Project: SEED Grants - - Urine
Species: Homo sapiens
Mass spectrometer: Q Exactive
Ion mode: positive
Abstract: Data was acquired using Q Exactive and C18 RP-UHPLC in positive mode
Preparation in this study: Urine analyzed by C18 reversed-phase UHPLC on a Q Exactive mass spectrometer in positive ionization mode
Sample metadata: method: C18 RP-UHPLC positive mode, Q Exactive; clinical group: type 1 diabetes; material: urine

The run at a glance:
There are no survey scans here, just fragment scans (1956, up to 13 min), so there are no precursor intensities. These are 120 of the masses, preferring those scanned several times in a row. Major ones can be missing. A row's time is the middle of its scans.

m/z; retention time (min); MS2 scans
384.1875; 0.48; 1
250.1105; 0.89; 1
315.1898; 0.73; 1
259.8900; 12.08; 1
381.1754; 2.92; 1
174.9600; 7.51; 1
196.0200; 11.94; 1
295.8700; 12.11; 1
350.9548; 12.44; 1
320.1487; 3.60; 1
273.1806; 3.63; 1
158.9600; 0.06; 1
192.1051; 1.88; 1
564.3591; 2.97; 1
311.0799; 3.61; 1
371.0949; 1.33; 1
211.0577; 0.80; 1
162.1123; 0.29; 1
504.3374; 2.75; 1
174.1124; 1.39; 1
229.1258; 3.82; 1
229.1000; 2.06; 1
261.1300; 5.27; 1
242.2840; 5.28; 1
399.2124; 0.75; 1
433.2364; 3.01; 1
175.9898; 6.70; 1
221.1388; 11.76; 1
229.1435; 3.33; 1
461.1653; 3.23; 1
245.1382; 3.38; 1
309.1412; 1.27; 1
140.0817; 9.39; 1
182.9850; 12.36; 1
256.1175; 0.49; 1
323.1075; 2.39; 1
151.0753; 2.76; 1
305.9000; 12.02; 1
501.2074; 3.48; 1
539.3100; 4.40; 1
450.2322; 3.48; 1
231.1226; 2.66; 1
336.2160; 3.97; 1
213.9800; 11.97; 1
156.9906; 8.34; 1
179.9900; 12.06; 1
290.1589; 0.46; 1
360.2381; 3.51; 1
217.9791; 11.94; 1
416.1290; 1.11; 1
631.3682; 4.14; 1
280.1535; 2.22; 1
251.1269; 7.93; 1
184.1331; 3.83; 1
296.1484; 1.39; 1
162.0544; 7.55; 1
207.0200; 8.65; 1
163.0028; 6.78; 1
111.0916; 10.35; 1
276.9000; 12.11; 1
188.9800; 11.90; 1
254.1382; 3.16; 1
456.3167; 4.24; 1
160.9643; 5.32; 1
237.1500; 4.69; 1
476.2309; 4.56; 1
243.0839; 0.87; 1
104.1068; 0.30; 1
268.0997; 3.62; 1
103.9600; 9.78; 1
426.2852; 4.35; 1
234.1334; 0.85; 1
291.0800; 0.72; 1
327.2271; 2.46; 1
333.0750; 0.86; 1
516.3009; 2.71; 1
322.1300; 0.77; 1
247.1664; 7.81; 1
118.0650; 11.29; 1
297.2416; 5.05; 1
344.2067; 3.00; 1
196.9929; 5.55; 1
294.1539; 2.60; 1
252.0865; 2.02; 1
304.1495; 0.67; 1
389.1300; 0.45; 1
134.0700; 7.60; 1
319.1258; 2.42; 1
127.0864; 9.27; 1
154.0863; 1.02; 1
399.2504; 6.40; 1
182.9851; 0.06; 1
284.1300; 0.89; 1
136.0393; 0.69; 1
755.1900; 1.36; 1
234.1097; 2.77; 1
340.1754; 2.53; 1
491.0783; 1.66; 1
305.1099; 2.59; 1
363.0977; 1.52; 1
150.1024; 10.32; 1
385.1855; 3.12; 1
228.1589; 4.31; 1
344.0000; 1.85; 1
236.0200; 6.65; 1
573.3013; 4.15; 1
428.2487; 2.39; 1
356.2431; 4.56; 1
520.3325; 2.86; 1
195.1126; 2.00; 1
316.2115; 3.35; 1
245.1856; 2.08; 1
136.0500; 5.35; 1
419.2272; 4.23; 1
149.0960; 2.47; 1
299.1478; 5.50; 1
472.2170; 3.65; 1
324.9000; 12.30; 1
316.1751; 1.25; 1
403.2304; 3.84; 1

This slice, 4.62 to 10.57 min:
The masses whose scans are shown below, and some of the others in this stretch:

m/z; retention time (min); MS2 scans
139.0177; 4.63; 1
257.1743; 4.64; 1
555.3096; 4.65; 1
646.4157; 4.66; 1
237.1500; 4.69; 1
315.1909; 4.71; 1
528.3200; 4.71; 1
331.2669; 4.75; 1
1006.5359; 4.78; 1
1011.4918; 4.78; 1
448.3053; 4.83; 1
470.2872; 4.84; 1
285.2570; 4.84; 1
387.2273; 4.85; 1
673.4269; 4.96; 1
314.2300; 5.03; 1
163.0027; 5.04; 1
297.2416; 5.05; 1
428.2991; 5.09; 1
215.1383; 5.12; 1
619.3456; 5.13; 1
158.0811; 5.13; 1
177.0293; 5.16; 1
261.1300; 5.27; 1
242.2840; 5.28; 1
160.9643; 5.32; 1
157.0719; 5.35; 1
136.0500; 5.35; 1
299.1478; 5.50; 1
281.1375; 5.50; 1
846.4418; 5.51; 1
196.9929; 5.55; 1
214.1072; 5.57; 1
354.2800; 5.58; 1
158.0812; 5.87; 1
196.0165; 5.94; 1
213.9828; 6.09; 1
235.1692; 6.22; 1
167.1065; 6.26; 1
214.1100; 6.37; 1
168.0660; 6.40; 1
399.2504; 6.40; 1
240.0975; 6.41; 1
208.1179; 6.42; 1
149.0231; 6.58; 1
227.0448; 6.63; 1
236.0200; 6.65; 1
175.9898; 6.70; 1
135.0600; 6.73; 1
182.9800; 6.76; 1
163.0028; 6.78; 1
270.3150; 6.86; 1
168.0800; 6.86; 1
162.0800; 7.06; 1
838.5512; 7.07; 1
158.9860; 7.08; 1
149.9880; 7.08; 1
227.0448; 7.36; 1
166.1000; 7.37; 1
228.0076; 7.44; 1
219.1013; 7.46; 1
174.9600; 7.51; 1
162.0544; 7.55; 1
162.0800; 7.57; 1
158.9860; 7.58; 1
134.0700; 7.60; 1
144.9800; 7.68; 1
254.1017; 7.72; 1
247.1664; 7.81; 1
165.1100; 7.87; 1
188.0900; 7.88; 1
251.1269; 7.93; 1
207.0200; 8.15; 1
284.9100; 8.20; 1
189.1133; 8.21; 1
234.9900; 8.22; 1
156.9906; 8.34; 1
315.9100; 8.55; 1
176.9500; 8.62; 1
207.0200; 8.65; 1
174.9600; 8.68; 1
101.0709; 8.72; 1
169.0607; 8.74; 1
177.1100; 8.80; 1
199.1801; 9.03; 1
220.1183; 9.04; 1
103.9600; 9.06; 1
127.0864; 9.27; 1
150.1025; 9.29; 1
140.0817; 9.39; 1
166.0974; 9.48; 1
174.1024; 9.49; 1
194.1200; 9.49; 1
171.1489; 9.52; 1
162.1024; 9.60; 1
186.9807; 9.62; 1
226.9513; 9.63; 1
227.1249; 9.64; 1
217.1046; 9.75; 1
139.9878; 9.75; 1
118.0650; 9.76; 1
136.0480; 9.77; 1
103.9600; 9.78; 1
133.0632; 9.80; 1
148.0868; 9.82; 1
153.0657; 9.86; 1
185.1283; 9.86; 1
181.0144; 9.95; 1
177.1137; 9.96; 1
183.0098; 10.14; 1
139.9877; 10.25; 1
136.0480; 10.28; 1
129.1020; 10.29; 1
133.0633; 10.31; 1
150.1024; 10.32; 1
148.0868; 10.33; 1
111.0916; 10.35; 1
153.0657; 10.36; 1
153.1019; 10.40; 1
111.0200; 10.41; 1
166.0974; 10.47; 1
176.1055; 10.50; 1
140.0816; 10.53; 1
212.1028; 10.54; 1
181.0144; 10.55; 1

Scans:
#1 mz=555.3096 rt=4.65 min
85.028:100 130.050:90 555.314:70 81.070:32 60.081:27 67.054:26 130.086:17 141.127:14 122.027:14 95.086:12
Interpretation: By mass alone: 130.086 C6H12NO2+, 130.050 C5H8NO3+, 95.086 C7H11+, 85.028 C4H5O2+, 81.070 C6H9+, 67.054 C5H7+, 60.081 C3H10N+. Possible markers: 85.028 (the acylcarnitine marker). Ranked ion formulas (unconfirmed): C28H47N2O7S+, score 0.24. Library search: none.

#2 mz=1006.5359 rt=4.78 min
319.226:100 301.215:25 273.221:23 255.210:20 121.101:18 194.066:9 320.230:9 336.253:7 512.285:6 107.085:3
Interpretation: Tentative composition C52H80NO18+. This ion alone may not settle the call.
Peak assignments: m/z 121.101 C9H13+; m/z 194.066 C6H12NO6+; m/z 255.210 C19H27+; m/z 273.221 C19H29O+; m/z 301.215 C20H29O2+; m/z 319.226 C20H31O3+; m/z 336.253 C20H34NO3+; m/z 512.285 C26H42NO9+

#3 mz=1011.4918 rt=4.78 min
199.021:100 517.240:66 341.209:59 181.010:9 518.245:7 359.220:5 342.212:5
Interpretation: Tentative composition C52H76NaO18+.
Peak assignments: m/z 181.010 C6H6NaO5+; m/z 199.021 C6H8NaO6+; m/z 341.209 C20H30NaO3+; m/z 359.220 C20H32NaO4+; m/z 517.240 C26H38NaO9+

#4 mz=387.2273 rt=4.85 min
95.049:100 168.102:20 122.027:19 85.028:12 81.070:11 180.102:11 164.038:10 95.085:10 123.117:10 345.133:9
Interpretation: Tentative composition C22H31N2O4+.
Peak assignments: m/z 81.070 C6H9+; m/z 85.028 C4H5O2+; m/z 95.049 C6H7O+; m/z 95.085 C7H11+; m/z 123.117 C9H15+; m/z 168.102 C9H14NO2+; m/z 180.102 C10H14NO2+

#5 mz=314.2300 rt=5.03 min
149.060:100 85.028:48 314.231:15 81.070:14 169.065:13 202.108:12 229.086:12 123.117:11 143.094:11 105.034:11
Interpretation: By mass alone: 85.028 C4H5O2+, 81.070 C6H9+. No formula scored well. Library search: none.

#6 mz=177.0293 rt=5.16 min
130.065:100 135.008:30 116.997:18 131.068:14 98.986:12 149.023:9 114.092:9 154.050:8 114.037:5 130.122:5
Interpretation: No formula scored well. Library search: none.

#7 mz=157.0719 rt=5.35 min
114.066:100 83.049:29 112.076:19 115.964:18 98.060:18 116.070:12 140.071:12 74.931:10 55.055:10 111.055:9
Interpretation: Ion C5H9N4O2+, likely [M+H]+ of C5H8N4O2; structure open.

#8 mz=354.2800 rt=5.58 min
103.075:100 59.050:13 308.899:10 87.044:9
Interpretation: By mass alone: 103.075 C5H11O2+, 87.044 C4H7O2+, 59.050 C3H7O+. No formula scored well. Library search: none.

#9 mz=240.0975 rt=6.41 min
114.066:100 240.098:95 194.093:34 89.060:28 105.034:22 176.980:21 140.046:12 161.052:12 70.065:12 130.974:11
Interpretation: Tentative composition C10H14N3O4+.
Peak assignments: m/z 70.065 C4H8N+; m/z 89.060 C4H9O2+; m/z 105.034 C7H5O+; m/z 114.066 C4H8N3O+; m/z 140.046 C5H6N3O2+; m/z 194.093 C9H12N3O2+ (loss of CH2O2); m/z 240.098 C10H14N3O4+ precursor

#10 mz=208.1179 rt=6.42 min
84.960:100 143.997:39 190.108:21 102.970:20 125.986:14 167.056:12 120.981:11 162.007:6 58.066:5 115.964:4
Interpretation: Tentative composition C8H18NO5+. The call may need more than this one scan. Some main peaks are unassigned, so the spectrum may be mixed.

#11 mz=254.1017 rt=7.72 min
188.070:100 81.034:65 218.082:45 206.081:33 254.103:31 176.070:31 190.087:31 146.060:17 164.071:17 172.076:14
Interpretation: Precursor loses CH2O2 + H2O to 190.087. By mass alone: 81.034 C5H5O+. No formula scored well. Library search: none.

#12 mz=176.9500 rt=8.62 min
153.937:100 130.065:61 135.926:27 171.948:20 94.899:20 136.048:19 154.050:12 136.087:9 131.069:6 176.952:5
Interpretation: No formula scored well. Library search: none.

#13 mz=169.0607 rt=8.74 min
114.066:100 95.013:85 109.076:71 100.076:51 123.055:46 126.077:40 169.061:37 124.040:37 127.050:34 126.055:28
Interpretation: Ion C7H9N2O3+, likely [M+H]+ of C7H8N2O3; structure open.
Peak assignments: m/z 95.013 C5H3O2+ (loss of C2H6N2O); m/z 123.055 C6H7N2O+ (loss of CH2O2); m/z 124.040 C6H6NO2+ (loss of CH3NO); m/z 126.055 C6H8NO2+ (loss of HNCO); m/z 127.050 C5H7N2O2+ (loss of C2H2O); m/z 169.061 C7H9N2O3+ precursor

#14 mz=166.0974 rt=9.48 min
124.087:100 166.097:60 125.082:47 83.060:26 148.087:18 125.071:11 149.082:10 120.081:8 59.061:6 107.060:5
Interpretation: Ion C8H12N3O+, likely [M+H]+ of C8H11N3O; structure open.
Peak assignments: m/z 59.061 C2H7N2+; m/z 83.060 C4H7N2+ (loss of C4H5NO); m/z 107.060 C6H7N2+ (loss of C2H5NO); m/z 124.087 C6H10N3+ (loss of C2H2O); m/z 125.071 C6H9N2O+ (loss of C2H3N); m/z 148.087 C8H10N3+ (loss of H2O); m/z 166.097 C8H12N3O+ precursor
Candidates for C8H11N3O [M+H]+, with the chance of each: N-(2,5-dimethylpyrimidin-4-yl)acetamide, CC(=O)Nc1nc(C)ncc1C (in silico) 0.09; CC(=O)Nc1cnc(C)nc1C (in silico) 0.04; CC(=O)Nc1nc(C)cnc1C (in silico) 0.04; not listed 0.83

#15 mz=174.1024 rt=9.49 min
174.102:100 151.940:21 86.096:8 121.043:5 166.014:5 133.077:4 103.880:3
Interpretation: By mass alone: 133.077 C8H9N2+, 86.096 C5H12N+. Possible markers: 86.096 (leucine or isoleucine immonium). No formula scored well. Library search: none.

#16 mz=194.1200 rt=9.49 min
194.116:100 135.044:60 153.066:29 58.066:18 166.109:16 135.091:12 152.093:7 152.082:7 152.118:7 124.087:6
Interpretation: Ion C11H16NO2+, likely [M+H]+ of C11H15NO2; structure open.

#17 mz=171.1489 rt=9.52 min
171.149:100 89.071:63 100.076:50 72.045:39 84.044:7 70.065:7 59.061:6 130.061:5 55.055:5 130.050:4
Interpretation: [M+H]+ of C9H18N2O; a weak lead is 3-Cyclohexyl-1,1-dimethylurea, CN(C)C(=O)NC1CCCCC1 or something close to it.
Peak assignments: m/z 55.055 C4H7+; m/z 59.061 C2H7N2+; m/z 70.065 C4H8N+; m/z 72.045 C3H6NO+ (loss of C6H13N); m/z 84.044 C4H6NO+ (loss of C5H13N); m/z 89.071 C3H9N2O+ (loss of C6H10); m/z 100.076 C5H10NO+ (loss of C4H9N); m/z 171.149 C9H19N2O+ precursor
Candidates for C9H18N2O [M+H]+, with the chance of each: 3-Cyclohexyl-1,1-dimethylurea, CN(C)C(=O)NC1CCCCC1 0.44; not listed 0.56

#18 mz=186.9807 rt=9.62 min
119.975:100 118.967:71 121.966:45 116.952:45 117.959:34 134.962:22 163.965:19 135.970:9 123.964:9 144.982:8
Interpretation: Reads as inorganic or metal-containing ion.

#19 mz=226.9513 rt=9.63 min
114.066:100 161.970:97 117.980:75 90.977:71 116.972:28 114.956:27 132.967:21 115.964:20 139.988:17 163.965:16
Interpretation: Reads as salt cluster ion.

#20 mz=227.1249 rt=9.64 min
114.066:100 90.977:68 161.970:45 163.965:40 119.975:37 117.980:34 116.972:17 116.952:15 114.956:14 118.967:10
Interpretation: Reads as inorganic or metal-containing ion.

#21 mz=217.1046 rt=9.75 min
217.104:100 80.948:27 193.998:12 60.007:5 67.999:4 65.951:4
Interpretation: Reads as inorganic or metal-containing ion. A better scan would help confirm this.

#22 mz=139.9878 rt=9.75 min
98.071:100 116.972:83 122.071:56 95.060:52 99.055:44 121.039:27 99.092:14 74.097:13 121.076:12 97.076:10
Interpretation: No formula scored well. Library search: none.

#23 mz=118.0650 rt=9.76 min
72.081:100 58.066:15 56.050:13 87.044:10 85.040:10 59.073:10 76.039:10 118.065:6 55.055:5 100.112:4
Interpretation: Composition C8H8N+; not identified further. A better scan would help confirm this.

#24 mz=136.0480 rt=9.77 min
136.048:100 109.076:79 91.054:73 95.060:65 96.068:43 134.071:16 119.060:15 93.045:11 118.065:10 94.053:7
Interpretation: No formula scored well. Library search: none.

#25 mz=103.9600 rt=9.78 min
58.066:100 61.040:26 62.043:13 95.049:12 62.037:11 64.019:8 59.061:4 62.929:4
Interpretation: No formula scored well. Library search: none.

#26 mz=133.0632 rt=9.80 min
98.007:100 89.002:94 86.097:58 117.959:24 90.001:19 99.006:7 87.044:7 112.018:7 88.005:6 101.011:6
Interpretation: No formula scored well. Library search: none.

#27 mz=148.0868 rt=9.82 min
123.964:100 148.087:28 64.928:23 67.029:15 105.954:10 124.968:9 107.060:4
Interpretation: Tentative composition C8H10N3+. Some main peaks are unassigned, so the spectrum may be mixed.

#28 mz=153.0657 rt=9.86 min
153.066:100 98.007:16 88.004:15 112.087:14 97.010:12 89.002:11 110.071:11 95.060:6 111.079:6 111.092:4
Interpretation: Ion C7H9N2O2+, likely [M+H]+ of C7H8N2O2; structure open.

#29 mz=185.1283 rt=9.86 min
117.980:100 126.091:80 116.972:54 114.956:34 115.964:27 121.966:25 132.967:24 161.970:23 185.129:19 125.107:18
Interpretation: Composition C9H17N2O2+; not identified further. Some main peaks are unassigned, so the spectrum may be mixed.

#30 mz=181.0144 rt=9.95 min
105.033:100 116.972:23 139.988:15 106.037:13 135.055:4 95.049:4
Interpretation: Reads as inorganic or metal-containing ion.

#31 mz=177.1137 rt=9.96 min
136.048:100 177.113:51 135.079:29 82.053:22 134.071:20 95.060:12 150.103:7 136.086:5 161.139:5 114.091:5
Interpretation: Tentative composition C9H13N4+.

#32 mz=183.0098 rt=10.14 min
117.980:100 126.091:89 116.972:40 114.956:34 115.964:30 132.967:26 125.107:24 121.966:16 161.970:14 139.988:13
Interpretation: Reads as inorganic or metal-containing ion.

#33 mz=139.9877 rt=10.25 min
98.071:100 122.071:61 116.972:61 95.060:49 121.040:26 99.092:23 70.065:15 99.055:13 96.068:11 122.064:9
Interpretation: No formula scored well. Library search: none.

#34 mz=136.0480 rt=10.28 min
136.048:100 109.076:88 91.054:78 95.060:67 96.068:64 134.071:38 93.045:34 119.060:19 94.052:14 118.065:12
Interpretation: No formula scored well. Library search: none.

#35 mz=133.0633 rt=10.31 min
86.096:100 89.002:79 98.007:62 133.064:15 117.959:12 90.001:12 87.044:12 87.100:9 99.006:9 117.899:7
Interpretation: By mass alone: 86.096 C5H12N+. Possible markers: 86.096 (leucine or isoleucine immonium). No formula scored well. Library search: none.

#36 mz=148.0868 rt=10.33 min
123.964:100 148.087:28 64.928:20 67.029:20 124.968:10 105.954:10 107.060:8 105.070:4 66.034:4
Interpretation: Tentative composition C8H10N3+. Some main peaks are unassigned, so the spectrum may be mixed.

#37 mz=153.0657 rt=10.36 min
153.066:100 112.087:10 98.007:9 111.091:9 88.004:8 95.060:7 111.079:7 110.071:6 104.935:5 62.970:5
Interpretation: Tentative composition C7H9N2O2+.

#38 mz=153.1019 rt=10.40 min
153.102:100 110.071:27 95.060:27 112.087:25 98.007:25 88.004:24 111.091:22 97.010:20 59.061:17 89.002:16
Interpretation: Tentative composition C8H13N2O+. A better scan would help confirm this.

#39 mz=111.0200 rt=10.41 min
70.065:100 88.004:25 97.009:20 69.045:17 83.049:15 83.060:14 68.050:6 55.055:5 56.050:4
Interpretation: No formula scored well. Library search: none.

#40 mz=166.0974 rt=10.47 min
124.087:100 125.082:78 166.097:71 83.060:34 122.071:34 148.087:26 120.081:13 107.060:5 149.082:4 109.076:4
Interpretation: Ion C8H12N3O+, likely [M+H]+ of C8H11N3O; structure open.
Peak assignments: m/z 83.060 C4H7N2+ (loss of C4H5NO); m/z 107.060 C6H7N2+ (loss of C2H5NO); m/z 109.076 C6H9N2+ (loss of C2H3NO); m/z 122.071 C6H8N3+ (loss of C2H4O); m/z 124.087 C6H10N3+ (loss of C2H2O); m/z 148.087 C8H10N3+ (loss of H2O); m/z 166.097 C8H12N3O+ precursor
Candidates for C8H11N3O [M+H]+, with the chance of each: N-[(2-methylpyrimidin-4-yl)methyl]acetamide, CC(=O)NCc1ccnc(C)n1 0.05; CC(=O)Cc1cnc(C)nc1N (in silico) 0.05; Cc1ncc(CCC=O)c(N)n1 (in silico) 0.03; not listed 0.87

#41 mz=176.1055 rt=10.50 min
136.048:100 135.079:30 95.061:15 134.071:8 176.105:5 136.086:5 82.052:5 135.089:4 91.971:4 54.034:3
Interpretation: By mass alone: 134.071 C7H8N3+. No formula scored well. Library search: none.

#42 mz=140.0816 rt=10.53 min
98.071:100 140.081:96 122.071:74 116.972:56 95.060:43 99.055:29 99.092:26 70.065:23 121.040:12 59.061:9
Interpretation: Ion C6H10N3O+, likely [M+H]+ of C6H9N3O; structure open.
Peak assignments: m/z 59.061 C2H7N2+ (loss of C4H3NO); m/z 70.065 C4H8N+ (loss of C2H2N2O); m/z 95.060 C5H7N2+ (loss of CH3NO); m/z 98.071 C4H8N3+ (loss of C2H2O); m/z 99.055 C4H7N2O+ (loss of C2H3N); m/z 122.071 C6H8N3+ (loss of H2O); m/z 140.081 C6H10N3O+ precursor

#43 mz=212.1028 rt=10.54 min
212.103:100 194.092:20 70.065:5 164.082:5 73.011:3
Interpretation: Ion C9H14N3O3+, likely [M+H]+ of C9H13N3O3; structure open.
Peak assignments: m/z 70.065 C4H8N+; m/z 164.082 C8H10N3O+ (loss of CH4O2); m/z 194.092 C9H12N3O2+ (loss of H2O); m/z 212.103 C9H14N3O3+ precursor

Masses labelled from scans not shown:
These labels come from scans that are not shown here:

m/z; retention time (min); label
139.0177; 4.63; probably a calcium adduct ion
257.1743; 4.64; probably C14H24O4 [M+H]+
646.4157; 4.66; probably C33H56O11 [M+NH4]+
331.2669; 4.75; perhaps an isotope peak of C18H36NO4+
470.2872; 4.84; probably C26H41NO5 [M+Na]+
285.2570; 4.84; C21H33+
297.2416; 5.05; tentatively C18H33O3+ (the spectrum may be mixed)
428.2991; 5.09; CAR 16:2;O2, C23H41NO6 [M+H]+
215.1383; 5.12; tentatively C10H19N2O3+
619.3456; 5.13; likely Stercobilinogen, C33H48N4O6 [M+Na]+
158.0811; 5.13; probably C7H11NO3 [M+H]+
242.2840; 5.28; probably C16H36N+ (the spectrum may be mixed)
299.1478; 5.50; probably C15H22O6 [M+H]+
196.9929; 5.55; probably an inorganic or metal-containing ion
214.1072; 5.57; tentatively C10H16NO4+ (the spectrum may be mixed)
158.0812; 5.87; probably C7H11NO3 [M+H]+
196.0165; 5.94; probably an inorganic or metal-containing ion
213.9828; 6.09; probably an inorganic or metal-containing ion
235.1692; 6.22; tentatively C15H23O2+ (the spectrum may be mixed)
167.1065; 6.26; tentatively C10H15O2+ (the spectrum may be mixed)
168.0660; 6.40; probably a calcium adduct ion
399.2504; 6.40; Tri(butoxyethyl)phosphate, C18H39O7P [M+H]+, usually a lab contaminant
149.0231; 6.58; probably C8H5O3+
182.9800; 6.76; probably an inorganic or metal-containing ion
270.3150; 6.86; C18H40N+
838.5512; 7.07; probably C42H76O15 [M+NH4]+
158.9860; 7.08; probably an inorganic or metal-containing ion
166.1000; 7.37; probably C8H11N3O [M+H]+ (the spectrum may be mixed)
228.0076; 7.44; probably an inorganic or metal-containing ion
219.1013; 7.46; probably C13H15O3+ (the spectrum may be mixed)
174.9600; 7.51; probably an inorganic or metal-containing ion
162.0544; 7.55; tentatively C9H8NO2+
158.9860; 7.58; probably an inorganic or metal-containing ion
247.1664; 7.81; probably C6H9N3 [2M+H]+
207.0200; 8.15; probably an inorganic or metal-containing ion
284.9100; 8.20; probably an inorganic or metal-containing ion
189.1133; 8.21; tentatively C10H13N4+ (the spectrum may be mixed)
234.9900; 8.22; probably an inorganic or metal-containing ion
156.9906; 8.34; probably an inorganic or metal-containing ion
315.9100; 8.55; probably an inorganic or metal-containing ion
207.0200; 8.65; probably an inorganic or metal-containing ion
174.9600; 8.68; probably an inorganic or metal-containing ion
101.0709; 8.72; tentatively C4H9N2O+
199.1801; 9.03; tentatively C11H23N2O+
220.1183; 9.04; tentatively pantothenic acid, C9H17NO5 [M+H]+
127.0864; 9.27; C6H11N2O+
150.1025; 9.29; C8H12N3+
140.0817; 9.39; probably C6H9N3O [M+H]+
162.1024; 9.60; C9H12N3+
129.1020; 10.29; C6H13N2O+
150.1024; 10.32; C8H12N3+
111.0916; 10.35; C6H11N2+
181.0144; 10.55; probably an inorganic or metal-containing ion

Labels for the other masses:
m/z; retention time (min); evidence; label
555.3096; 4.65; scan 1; unknown
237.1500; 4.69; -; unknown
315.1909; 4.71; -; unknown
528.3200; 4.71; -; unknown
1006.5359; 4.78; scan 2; tentatively C52H80NO18+
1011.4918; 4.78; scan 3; tentatively C52H76NaO18+
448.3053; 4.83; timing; probably [M+H]+ of the molecule that gives 470.2872 (C26H41NO5)
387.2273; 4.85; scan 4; tentatively C22H31N2O4+
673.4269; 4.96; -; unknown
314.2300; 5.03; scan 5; unknown
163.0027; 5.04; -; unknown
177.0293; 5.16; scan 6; unknown
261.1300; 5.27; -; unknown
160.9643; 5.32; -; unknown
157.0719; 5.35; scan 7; probably C5H8N4O2 [M+H]+
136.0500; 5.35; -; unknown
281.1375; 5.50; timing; probably [M+H-H2O]+ of the molecule that gives 299.1478 (C15H22O6)
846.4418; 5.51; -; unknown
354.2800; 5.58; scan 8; unknown
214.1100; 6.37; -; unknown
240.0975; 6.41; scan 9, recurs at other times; tentatively C10H14N3O4+ (perhaps background, or a peak's tail)
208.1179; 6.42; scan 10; tentatively C8H18NO5+ (the spectrum may be mixed)
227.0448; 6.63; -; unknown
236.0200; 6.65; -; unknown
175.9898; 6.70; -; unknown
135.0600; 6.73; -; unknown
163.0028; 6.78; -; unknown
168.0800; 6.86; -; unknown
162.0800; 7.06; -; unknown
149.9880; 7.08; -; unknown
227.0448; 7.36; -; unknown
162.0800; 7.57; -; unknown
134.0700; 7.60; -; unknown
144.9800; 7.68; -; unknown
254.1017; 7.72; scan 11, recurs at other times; unknown (perhaps background, or a peak's tail)
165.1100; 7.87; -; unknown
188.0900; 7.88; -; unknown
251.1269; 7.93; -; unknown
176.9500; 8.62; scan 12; unknown
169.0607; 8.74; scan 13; probably C7H8N2O3 [M+H]+
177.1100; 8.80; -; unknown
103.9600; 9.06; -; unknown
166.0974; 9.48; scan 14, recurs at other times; probably C8H11N3O [M+H]+ (perhaps background, or a peak's tail)
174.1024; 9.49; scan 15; unknown
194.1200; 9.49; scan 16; probably C11H15NO2 [M+H]+
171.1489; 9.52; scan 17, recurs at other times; tentatively 3-Cyclohexyl-1,1-dimethylurea or an isomer, C9H18N2O [M+H]+ (perhaps background, or a peak's tail)
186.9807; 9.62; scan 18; probably an inorganic or metal-containing ion
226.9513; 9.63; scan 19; probably a salt cluster ion
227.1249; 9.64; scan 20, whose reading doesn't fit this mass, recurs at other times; unknown (perhaps background, or a peak's tail)
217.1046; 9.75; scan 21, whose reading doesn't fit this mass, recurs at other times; unknown (perhaps background, or a peak's tail)
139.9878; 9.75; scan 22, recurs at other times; unknown (perhaps background, or a peak's tail)
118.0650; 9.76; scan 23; probably C8H8N+
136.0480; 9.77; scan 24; unknown
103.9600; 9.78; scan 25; unknown
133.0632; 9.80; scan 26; unknown
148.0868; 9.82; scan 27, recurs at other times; tentatively C8H10N3+ (the spectrum may be mixed) (perhaps background, or a peak's tail)
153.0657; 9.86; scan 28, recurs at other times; probably C7H8N2O2 [M+H]+ (perhaps background, or a peak's tail)
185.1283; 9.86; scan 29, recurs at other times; probably C9H17N2O2+ (the spectrum may be mixed) (perhaps background, or a peak's tail)
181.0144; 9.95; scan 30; probably an inorganic or metal-containing ion
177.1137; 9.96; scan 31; tentatively C9H13N4+
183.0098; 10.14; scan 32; probably an inorganic or metal-containing ion
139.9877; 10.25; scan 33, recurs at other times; unknown (perhaps background, or a peak's tail)
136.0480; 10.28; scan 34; unknown
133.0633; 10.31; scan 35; unknown
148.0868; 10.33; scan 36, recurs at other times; tentatively C8H10N3+ (the spectrum may be mixed) (perhaps background, or a peak's tail)
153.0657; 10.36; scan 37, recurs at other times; tentatively C7H9N2O2+ (perhaps background, or a peak's tail)
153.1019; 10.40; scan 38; tentatively C8H13N2O+
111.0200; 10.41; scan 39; unknown
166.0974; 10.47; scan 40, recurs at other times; probably C8H11N3O [M+H]+ (perhaps background, or a peak's tail)
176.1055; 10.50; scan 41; unknown
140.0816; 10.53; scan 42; probably C6H9N3O [M+H]+
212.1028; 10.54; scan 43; probably C9H13N3O3 [M+H]+

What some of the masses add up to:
- At 4.84 min, 2 masses probably come from one molecule, C26H41NO5: 470.2872 [M+Na]+ and 448.3053 [M+H]+.
- At 5.50 min, 2 masses probably come from one molecule, C15H22O6: 299.1478 [M+H]+ and 281.1375 [M+H-H2O]+.